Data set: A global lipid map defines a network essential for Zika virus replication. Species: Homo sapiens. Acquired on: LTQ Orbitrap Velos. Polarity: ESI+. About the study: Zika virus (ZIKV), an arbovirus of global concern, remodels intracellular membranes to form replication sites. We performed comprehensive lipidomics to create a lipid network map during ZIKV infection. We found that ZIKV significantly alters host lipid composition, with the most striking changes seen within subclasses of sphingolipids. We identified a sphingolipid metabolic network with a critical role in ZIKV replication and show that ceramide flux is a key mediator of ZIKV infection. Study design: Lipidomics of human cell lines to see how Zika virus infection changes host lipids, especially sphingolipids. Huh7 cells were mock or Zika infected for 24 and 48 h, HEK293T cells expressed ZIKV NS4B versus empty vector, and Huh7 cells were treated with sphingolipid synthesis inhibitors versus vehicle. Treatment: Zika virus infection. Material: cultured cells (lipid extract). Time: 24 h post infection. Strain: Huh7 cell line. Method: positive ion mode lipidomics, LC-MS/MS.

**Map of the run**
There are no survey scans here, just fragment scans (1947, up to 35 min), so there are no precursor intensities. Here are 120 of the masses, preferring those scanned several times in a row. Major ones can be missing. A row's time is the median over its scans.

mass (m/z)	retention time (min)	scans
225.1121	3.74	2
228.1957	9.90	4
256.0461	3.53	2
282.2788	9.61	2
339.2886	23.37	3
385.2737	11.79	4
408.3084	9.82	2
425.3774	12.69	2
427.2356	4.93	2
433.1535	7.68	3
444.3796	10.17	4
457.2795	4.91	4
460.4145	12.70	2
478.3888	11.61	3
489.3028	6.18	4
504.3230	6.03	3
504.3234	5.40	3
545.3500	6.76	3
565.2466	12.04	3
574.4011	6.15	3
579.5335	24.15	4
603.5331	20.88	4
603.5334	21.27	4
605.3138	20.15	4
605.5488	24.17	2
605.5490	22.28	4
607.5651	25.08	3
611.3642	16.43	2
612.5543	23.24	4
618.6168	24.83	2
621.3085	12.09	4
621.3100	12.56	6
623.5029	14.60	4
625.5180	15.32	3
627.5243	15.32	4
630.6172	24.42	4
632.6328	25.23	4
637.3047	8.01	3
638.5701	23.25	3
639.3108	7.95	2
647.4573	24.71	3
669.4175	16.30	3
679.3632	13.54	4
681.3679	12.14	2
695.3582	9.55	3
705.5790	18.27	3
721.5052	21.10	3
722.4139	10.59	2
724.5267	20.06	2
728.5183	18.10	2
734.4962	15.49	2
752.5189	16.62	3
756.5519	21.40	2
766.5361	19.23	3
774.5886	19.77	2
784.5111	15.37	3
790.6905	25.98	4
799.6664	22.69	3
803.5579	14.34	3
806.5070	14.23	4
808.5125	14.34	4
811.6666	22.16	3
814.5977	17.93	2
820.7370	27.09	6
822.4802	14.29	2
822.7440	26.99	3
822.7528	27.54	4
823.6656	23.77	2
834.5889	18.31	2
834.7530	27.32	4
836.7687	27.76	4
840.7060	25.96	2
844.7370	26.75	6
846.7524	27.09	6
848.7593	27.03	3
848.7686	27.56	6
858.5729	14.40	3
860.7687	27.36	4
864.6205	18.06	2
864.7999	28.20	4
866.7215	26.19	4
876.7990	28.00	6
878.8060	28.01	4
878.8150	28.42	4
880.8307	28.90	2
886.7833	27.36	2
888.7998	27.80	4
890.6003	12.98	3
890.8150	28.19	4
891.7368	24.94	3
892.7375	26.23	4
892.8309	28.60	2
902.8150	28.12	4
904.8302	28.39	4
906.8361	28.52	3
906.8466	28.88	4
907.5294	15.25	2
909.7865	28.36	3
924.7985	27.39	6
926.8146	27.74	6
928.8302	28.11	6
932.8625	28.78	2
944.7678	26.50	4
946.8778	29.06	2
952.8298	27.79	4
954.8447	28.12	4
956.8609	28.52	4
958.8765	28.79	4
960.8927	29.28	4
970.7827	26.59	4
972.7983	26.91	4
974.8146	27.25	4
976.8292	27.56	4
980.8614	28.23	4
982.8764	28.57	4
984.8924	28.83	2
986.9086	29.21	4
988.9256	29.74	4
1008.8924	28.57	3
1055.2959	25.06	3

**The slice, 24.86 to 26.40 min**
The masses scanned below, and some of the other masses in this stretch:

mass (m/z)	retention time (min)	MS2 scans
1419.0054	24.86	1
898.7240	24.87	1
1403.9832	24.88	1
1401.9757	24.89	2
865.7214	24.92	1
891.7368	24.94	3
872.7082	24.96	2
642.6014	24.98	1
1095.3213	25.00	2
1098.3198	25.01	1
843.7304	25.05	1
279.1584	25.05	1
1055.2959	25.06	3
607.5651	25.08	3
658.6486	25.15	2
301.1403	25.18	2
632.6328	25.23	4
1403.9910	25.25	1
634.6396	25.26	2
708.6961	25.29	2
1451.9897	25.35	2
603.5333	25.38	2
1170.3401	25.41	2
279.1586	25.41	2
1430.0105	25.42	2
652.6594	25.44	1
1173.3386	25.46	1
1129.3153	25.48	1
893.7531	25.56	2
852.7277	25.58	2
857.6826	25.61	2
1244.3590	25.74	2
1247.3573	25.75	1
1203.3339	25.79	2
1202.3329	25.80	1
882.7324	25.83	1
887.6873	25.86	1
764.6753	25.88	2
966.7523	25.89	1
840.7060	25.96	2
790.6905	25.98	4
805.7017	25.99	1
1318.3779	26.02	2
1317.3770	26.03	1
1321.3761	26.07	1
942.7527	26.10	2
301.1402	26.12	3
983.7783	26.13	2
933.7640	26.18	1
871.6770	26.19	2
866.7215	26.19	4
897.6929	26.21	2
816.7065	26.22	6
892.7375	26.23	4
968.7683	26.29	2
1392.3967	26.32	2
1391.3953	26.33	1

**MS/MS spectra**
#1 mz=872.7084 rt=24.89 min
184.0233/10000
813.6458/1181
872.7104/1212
Probably PC 42:1, C50H98NO8P, as [M+H]+. This scan alone may not settle the call.
Annotated peaks:
184.0233: C7H6NO5+
872.7104: C50H99NO8P+ (precursor)

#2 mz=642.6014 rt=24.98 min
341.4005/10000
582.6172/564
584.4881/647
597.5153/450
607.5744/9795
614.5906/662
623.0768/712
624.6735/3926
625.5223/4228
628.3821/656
Best ion formula, uncertain: C39H80NO5+. Some main peaks are unassigned, so the spectrum may be mixed.

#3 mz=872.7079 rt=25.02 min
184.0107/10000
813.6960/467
The ion is C50H99NO8P+. This scan alone may not settle the call. Some main peaks are unassigned, so the spectrum may be mixed.

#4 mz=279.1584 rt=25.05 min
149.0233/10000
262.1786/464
Ion C16H23O4+, likely [M+H]+ of C16H22O4; structure open. Likely class: Benzene and substituted derivatives.
Annotated peaks:
149.0233: C8H5O3+
Structure candidates for C16H22O4 [M+H]+, most likely first:
Dibutyl phthalate, CCCCOC(=O)c1ccccc1C(=O)OCCCC: 0.29
Diisobutyl phthalate, CC(C)COC(=O)c1ccccc1C(=O)OCC(C)C: 0.07
Octyl hydrogen phthalate, CCCCCCCCOC(=O)c1ccccc1C(=O)O: 0.05
something else: 0.59

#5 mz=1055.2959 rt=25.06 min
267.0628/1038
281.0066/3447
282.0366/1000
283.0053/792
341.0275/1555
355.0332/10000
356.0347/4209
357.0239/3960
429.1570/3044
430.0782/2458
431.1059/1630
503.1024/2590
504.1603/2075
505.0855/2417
Reads as siloxane background ion. This scan alone may not settle the call.

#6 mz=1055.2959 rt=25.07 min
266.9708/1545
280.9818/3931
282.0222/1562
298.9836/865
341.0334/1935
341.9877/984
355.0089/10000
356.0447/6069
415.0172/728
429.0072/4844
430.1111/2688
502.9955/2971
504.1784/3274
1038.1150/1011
Reads as siloxane background ion. This scan alone may not settle the call.

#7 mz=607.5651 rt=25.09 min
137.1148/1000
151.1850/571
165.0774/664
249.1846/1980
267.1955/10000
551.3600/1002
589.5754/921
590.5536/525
The ion is C39H75O4+. Likely class: Glycerolipids. This scan alone may not settle the call.
Annotated peaks:
249.1846: C16H25O2+
267.1955: C16H27O3+

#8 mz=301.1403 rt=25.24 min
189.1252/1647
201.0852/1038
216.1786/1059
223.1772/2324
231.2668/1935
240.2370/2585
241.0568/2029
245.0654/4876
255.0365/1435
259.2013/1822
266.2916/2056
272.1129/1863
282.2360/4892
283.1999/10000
Best ion formula, uncertain: C16H22NaO4+. This scan alone may not settle the call.

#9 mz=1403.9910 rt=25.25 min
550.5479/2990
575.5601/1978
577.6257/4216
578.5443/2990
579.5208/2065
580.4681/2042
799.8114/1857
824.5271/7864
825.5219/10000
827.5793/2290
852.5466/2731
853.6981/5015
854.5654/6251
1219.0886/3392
Best ion formula, uncertain: C77H145O17P2+. This ion alone may not settle the call. Some main peaks are unassigned, so the spectrum may be mixed.

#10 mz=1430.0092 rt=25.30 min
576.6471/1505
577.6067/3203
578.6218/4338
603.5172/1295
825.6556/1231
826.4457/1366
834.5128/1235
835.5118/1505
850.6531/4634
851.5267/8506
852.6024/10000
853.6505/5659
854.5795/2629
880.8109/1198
Best ion formula, uncertain: C79H147O17P2+. This ion alone may not settle the call. Some main peaks are unassigned, so the spectrum may be mixed.

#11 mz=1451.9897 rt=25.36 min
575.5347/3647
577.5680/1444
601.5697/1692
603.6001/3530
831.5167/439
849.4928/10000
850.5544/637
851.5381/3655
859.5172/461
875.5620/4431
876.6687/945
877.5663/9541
Best ion formula, uncertain: C79H146NaO17P2+. This scan alone may not settle the call. Some main peaks are unassigned, so the spectrum may be mixed.

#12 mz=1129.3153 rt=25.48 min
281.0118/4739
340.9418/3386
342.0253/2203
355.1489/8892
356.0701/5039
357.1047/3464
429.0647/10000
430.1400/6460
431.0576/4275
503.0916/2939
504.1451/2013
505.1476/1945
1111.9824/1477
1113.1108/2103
Reads as siloxane background ion. This scan alone may not settle the call.

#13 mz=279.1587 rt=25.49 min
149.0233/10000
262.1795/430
Ion C16H23O4+, likely [M+H]+ of C16H22O4; structure open. Likely class: Benzene and substituted derivatives.
Annotated peaks:
149.0233: C8H5O3+

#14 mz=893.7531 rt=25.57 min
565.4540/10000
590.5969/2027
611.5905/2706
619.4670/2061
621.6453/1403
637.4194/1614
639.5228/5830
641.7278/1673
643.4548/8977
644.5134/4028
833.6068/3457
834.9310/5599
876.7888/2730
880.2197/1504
The ion is C53H101N2O8+. This ion alone may not settle the call.

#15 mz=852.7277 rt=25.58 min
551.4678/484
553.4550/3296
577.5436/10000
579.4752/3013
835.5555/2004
The ion is C51H98NO8+. Likely class: Glycerolipids. This scan alone may not settle the call.
Annotated peaks:
551.4678: C34H63O5+

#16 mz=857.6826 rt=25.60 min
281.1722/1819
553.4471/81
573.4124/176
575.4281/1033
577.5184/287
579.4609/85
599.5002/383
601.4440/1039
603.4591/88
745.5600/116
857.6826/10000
Ion C51H94NaO8+, likely [M+Na]+ of C51H94O8; structure open. Likely class: Glycerolipids.
Annotated peaks:
281.1722: C14H26NaO4+
553.4471: C33H61O6+
573.4124: C33H58NaO6+
577.5184: C37H69O4+
599.5002: C37H68NaO4+
601.4440: C35H62NaO6+
603.4591: C35H64NaO6+
745.5600: C43H78NaO8+
857.6826: C51H94NaO8+ (precursor)

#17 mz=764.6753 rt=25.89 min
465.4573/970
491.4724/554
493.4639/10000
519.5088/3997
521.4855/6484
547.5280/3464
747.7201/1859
The ion is C47H90NO6+. This scan alone may not settle the call.

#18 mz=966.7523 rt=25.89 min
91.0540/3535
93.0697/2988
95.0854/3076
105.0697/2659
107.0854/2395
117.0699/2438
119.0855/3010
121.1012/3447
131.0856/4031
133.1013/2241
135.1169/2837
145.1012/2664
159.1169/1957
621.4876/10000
[M+NH4]+ of TG 60:13, C63H96O6 (rule-based lipid annotation).
Annotated peaks:
91.0540: C7H7+
93.0697: C7H9+
95.0854: C7H11+
105.0697: C8H9+
107.0854: C8H11+
117.0699: C9H9+
119.0855: C9H11+
121.1012: C9H13+
131.0856: C10H11+
133.1013: C10H13+
135.1169: C10H15+
145.1012: C11H13+
159.1169: C12H15+
621.4876: C41H65O4+

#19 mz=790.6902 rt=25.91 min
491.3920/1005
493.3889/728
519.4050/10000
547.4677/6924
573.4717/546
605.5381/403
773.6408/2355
Ion C49H92NO6+, likely [M+NH4]+ of C49H88O6; structure open.

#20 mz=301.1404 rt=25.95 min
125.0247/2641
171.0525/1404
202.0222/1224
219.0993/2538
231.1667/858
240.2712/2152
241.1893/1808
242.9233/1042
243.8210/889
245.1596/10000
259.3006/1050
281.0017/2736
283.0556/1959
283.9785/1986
Best ion formula, uncertain: C16H22NaO4+. This scan alone may not settle the call.

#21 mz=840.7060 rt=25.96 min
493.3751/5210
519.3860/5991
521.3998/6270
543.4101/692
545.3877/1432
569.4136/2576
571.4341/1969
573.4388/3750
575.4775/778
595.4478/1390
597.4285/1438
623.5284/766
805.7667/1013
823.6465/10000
Best ion formula, uncertain: C53H94NO6+. Some main peaks are unassigned, so the spectrum may be mixed.

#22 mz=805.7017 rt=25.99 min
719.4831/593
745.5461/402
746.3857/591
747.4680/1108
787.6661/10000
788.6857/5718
Best ion formula, uncertain: C49H93N2O6+. This ion alone may not settle the call.
Annotated peaks:
787.6661: C49H89NO6+•

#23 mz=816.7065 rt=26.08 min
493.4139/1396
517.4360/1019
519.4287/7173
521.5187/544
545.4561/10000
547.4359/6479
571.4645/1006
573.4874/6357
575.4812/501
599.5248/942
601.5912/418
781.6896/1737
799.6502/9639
The ion is C51H94NO6+. Likely class: Glycerolipids.
Annotated peaks:
519.4287: C32H57NO4+•
545.4561: C35H61O4+
547.4359: C34H59O5+
573.4874: C37H65O4+
599.5248: C36H71O6+
601.5912: C41H77O2+

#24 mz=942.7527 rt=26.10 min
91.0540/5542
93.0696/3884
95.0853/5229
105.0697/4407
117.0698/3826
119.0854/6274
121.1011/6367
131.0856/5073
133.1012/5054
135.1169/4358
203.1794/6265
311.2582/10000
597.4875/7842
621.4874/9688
Level 3: TG 58:11 | C61H96O6 | [M+NH4]+.
Annotated peaks:
91.0540: C7H7+
93.0696: C7H9+
95.0853: C7H11+
105.0697: C8H9+
117.0698: C9H9+
119.0854: C9H11+
121.1011: C9H13+
131.0856: C10H11+
133.1012: C10H13+
135.1169: C10H15+
203.1794: C15H23+
311.2582: C19H35O3+
597.4875: C39H65O4+
621.4874: C41H65O4+

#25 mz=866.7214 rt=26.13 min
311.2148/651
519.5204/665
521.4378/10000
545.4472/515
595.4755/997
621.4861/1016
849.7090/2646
Best ion formula, uncertain: C55H96NO6+.

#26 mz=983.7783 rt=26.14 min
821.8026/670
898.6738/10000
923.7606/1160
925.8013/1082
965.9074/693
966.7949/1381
The ion is C63H103N2O6+. This ion alone may not settle the call.

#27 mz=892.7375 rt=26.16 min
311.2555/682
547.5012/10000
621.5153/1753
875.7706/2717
The ion is C57H98NO6+. This scan alone may not settle the call.

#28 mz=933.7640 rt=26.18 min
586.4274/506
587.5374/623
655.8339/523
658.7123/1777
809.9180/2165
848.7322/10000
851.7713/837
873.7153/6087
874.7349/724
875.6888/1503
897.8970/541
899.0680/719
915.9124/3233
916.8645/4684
Best ion formula, uncertain: C59H101N2O6+. This ion alone may not settle the call.

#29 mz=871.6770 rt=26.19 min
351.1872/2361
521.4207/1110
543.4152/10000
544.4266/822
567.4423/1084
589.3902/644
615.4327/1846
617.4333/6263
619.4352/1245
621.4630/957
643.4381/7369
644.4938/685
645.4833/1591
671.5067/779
The ion is C55H92NaO6+. This scan alone may not settle the call.

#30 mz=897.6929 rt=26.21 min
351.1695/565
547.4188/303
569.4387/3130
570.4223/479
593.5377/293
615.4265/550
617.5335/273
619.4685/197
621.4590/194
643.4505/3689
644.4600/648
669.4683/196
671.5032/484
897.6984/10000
The ion is C57H94NaO6+. This scan alone may not settle the call.

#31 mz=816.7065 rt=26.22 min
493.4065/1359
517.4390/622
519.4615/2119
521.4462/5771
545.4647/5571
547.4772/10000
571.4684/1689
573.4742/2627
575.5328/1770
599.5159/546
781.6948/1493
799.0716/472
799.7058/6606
The ion is C51H94NO6+.

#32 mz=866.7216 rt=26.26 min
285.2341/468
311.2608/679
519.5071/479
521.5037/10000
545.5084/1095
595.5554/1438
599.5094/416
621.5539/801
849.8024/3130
Best ion formula, uncertain: C55H96NO6+.

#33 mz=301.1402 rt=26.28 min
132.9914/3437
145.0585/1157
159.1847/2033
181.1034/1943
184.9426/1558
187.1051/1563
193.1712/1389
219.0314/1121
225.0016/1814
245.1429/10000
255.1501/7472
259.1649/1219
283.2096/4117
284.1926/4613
Best ion formula, uncertain: C16H22NaO4+. This scan alone may not settle the call.

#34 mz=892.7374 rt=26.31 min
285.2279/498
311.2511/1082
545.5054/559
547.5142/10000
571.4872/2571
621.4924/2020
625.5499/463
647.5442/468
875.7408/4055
The ion is C57H98NO6+.

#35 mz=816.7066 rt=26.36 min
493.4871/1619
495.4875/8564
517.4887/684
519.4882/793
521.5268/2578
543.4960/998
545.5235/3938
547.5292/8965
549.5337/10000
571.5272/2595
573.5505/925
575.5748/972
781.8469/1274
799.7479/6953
Best ion formula, uncertain: C51H94NO6+.

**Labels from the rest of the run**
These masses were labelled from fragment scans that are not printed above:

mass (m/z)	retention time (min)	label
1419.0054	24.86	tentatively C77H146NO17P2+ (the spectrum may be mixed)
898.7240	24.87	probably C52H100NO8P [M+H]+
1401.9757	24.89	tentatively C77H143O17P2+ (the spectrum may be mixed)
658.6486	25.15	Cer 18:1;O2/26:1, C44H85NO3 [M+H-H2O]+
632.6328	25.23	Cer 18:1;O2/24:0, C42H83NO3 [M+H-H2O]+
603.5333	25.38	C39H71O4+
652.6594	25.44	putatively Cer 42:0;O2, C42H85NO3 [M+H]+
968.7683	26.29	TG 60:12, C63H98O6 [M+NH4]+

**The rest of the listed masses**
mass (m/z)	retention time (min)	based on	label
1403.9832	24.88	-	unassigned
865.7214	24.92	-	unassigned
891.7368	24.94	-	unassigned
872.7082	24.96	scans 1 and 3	likely PC 42:1, C50H98NO8P [M+H]+
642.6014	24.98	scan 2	tentatively C39H80NO5+ (the spectrum may be mixed)
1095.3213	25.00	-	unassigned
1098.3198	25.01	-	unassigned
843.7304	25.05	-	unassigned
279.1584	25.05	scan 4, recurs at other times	probably C16H22O4 [M+H]+ (perhaps background, or a peak's tail)
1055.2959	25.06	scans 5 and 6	probably a siloxane background ion
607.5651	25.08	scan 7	probably C39H75O4+
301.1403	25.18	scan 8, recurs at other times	tentatively C16H22NaO4+ (perhaps background, or a peak's tail)
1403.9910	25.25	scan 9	tentatively C77H145O17P2+ (the spectrum may be mixed)
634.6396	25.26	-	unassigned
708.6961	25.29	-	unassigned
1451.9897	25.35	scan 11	tentatively C79H146NaO17P2+ (the spectrum may be mixed)
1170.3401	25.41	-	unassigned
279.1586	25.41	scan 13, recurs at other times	probably C16H22O4 [M+H]+ (perhaps background, or a peak's tail)
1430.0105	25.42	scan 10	tentatively C79H147O17P2+ (the spectrum may be mixed)
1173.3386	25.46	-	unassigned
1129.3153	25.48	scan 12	probably a siloxane background ion
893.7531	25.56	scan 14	probably C53H101N2O8+
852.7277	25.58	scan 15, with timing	probably [M+NH4]+ of the molecule that gives 857.6826 (C51H94O8)
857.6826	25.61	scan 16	probably C51H94O8 [M+Na]+
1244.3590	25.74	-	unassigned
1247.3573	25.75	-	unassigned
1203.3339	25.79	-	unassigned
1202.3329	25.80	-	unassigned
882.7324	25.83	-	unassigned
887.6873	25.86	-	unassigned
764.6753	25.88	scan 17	probably C47H90NO6+
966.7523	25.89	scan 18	TG 60:13, C63H96O6 [M+NH4]+
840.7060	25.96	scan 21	tentatively C53H94NO6+ (the spectrum may be mixed)
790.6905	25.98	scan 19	probably C49H88O6 [M+NH4]+
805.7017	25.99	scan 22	tentatively C49H93N2O6+
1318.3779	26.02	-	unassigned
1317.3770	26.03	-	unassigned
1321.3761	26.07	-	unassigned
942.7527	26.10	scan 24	TG 58:11, C61H96O6 [M+NH4]+
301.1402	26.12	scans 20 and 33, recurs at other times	tentatively C16H22NaO4+ (perhaps background, or a peak's tail)
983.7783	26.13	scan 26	probably C63H103N2O6+
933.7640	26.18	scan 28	tentatively C59H101N2O6+
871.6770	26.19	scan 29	probably C55H92NaO6+
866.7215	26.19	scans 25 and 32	tentatively C55H96NO6+
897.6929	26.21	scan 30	probably C57H94NaO6+
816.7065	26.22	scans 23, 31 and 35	C51H94NO6+
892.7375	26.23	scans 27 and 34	probably C57H98NO6+
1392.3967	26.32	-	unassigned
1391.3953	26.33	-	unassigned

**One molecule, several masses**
- At 25.61 min, 2 masses probably come from one molecule, C51H94O8: 857.6826 [M+Na]+ and 852.7277 [M+NH4]+.